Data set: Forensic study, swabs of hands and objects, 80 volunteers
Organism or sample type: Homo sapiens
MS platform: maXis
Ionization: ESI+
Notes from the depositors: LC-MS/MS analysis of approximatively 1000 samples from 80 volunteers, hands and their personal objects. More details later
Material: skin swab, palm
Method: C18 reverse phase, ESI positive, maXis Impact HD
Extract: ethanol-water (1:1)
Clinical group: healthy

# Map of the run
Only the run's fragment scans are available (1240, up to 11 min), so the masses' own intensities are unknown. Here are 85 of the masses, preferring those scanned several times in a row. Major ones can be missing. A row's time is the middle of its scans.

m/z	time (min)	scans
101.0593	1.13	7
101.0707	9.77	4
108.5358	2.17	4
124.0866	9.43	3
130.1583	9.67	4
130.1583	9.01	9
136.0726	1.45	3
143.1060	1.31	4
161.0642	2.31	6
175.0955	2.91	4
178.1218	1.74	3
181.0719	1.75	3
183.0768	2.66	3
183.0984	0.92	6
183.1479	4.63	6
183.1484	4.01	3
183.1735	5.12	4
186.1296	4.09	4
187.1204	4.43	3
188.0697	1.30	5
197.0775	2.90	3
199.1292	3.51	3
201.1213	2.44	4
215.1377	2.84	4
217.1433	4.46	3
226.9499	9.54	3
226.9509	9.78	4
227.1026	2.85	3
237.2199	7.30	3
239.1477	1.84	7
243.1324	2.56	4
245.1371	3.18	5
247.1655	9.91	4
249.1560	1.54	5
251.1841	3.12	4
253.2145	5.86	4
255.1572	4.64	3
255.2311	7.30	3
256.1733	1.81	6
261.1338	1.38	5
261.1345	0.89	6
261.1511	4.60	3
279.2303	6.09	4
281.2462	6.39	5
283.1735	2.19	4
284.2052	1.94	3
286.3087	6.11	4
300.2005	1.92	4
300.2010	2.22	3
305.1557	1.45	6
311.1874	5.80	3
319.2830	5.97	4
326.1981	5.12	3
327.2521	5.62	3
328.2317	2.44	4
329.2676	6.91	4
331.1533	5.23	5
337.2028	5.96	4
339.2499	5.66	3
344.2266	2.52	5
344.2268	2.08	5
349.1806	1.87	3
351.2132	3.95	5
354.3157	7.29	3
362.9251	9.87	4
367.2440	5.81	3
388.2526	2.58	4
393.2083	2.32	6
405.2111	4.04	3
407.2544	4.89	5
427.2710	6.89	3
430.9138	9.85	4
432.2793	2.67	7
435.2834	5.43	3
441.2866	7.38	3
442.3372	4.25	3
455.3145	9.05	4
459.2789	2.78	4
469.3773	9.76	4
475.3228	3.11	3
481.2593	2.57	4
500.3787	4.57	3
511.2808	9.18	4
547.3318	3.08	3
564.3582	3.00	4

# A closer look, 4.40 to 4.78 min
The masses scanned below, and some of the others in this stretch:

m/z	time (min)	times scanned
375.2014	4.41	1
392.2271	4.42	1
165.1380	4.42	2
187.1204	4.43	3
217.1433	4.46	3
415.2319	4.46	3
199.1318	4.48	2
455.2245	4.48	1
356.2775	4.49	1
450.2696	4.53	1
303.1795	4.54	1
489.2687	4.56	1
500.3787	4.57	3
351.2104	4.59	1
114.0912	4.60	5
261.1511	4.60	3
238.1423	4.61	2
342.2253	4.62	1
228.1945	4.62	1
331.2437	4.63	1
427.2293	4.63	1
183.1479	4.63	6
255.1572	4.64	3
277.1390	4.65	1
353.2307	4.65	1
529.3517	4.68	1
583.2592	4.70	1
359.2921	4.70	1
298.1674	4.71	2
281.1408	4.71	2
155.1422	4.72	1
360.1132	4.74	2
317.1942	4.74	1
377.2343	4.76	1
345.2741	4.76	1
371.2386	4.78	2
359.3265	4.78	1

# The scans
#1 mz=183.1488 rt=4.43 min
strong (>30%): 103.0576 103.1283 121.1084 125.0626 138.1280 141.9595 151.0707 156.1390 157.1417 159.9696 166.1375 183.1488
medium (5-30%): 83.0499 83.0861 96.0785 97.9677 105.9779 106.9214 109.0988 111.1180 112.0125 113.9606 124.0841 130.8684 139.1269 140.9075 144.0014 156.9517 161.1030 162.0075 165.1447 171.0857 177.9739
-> Ion formula probably C10H19N2O+. Some main peaks are unassigned, so the spectrum may be mixed.

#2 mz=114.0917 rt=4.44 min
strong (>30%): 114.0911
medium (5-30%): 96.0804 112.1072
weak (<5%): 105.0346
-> The ion is C6H12NO+. A better scan would help confirm this.

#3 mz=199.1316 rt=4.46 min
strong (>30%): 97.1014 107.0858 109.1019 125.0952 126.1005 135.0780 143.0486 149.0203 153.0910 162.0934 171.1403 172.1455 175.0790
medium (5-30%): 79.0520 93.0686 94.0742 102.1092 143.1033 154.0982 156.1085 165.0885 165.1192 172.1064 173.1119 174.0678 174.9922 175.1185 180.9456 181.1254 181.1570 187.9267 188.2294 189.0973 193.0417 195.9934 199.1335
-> Ion formula probably C11H19O3+. Some main peaks are unassigned, so the spectrum may be mixed.

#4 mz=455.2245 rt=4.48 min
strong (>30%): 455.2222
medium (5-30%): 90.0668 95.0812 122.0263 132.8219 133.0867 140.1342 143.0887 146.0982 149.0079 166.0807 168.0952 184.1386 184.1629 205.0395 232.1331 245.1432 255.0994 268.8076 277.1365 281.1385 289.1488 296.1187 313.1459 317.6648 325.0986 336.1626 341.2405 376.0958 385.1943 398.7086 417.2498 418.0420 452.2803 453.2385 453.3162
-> The ion is C21H36NaO9+. Another ion of the same compound would help confirm this. Some main peaks are unassigned, so the spectrum may be mixed.

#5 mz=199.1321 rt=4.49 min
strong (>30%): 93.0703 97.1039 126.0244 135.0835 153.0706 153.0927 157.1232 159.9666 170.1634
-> The ion is C11H19O3+. A better scan would help confirm this.

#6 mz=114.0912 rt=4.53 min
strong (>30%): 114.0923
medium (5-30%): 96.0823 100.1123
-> The ion is C6H12NO+. A better scan would help confirm this.

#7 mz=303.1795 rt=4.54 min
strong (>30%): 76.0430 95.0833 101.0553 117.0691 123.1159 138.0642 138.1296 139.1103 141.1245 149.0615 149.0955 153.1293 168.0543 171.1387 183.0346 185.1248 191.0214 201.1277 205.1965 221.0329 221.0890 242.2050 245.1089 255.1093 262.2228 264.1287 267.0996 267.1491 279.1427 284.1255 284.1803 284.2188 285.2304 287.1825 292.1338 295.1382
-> Ion formula probably C15H27O6+. A better scan would help confirm this. Some main peaks are unassigned, so the spectrum may be mixed.

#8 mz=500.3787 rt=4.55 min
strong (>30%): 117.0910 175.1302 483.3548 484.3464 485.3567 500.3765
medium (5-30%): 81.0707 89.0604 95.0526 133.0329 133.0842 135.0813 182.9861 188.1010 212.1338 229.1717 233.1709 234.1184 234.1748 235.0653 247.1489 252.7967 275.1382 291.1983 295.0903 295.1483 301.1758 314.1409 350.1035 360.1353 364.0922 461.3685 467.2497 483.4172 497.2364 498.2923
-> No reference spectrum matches. No formula scored well. Mass differences fit NH3 to 483.3548. Small ions: 89.0604 C4H9O2+, 81.0707 C6H9+. Commonly read as 89.0604 (polyethylene glycol unit), though other structures fit.

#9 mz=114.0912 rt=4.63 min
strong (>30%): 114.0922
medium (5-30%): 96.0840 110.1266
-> Ion formula probably C6H12NO+. A better scan would help confirm this.

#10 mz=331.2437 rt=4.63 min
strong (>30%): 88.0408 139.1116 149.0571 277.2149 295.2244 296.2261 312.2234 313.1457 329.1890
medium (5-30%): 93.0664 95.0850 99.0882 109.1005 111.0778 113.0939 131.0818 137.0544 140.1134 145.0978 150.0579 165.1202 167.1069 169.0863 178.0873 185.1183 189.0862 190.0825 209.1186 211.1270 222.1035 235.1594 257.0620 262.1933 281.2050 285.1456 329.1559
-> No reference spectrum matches. No formula scored well. Small ions: 109.1005 C8H13+, 95.0850 C7H11+.

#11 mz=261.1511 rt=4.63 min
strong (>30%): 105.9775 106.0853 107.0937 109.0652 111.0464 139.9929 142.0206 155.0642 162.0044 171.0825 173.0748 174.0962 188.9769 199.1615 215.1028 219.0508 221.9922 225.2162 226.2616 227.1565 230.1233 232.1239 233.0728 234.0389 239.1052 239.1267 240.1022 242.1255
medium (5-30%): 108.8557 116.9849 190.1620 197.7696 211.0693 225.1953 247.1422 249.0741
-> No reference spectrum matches. No formula scored well. Small ions: 106.0853 C4H12NO2+.

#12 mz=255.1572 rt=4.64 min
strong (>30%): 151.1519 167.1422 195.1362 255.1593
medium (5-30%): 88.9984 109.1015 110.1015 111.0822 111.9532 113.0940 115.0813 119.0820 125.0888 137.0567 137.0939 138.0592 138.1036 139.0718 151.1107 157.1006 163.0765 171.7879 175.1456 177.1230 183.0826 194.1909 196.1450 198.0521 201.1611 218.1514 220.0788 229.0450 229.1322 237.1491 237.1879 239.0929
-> Ion formula probably C14H23O4+. A better scan would help confirm this.

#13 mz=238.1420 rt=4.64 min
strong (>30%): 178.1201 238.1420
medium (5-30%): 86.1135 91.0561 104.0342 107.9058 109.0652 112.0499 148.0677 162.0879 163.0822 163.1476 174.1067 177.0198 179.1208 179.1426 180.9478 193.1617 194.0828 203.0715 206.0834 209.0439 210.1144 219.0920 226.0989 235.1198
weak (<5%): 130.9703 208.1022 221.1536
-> Ion formula probably C13H20NO3+. A better scan would help confirm this. Some main peaks are unassigned, so the spectrum may be mixed.

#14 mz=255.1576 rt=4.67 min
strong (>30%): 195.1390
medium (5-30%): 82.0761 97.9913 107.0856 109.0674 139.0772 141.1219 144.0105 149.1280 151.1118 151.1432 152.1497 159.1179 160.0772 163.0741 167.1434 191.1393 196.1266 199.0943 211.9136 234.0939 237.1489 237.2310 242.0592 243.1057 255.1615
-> Ion formula probably C14H23O4+. A better scan would help confirm this. Some main peaks are unassigned, so the spectrum may be mixed.

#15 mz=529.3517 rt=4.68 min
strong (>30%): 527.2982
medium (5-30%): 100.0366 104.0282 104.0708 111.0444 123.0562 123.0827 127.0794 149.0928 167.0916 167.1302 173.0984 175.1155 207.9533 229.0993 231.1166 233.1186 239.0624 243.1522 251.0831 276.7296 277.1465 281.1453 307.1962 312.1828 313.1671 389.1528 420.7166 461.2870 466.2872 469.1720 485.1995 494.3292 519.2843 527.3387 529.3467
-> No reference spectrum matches. No formula scored well. Mass differences fit C5H8 to 461.2870. Small ions: 111.0444 C6H7O2+, 104.0708 C4H10NO2+.

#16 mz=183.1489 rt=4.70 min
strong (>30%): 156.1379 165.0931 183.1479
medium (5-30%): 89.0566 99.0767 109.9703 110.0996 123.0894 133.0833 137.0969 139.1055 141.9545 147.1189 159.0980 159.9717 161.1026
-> Ion formula probably C10H19N2O+.

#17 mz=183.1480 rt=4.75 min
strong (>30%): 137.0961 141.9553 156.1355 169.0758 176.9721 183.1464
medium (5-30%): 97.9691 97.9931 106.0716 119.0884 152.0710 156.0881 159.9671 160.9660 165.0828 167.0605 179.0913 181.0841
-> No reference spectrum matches. No formula scored well. Small ions: 137.0961 C9H13O+.

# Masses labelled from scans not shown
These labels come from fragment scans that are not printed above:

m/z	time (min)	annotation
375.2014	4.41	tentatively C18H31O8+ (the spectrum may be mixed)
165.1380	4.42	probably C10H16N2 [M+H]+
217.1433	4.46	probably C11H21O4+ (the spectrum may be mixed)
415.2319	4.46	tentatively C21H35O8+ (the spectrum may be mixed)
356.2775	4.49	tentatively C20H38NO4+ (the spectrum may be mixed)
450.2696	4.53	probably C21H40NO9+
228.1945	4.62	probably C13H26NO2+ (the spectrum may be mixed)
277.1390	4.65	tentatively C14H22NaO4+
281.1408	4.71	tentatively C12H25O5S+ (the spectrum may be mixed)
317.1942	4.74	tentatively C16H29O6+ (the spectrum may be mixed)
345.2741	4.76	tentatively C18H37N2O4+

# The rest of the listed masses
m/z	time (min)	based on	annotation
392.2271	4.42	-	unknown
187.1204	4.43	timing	probably [M+Na]+ of the molecule that gives 165.1380 (C10H16N2)
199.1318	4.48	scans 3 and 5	tentatively C11H19O3+ (the spectrum may be mixed)
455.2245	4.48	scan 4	probably C21H36NaO9+ (the spectrum may be mixed)
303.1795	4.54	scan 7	tentatively C15H27O6+ (the spectrum may be mixed)
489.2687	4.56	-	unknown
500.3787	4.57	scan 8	unknown
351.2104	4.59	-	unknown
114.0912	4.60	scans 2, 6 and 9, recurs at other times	probably C6H12NO+ (perhaps background, or a peak's tail)
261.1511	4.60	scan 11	unknown
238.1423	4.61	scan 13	tentatively C13H20NO3+ (the spectrum may be mixed)
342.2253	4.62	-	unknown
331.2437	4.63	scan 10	unknown
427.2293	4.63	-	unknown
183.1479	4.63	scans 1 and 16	tentatively C10H19N2O+ (the spectrum may be mixed)
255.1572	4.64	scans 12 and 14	tentatively C14H23O4+
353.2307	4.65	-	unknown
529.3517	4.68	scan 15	unknown
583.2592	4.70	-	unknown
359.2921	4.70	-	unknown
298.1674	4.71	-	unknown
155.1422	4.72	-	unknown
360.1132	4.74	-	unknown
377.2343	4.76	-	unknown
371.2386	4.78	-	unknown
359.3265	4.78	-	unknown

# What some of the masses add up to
- At 4.42 min, 2 masses probably come from one molecule, C10H16N2: 165.1380 [M+H]+ and 187.1204 [M+Na]+.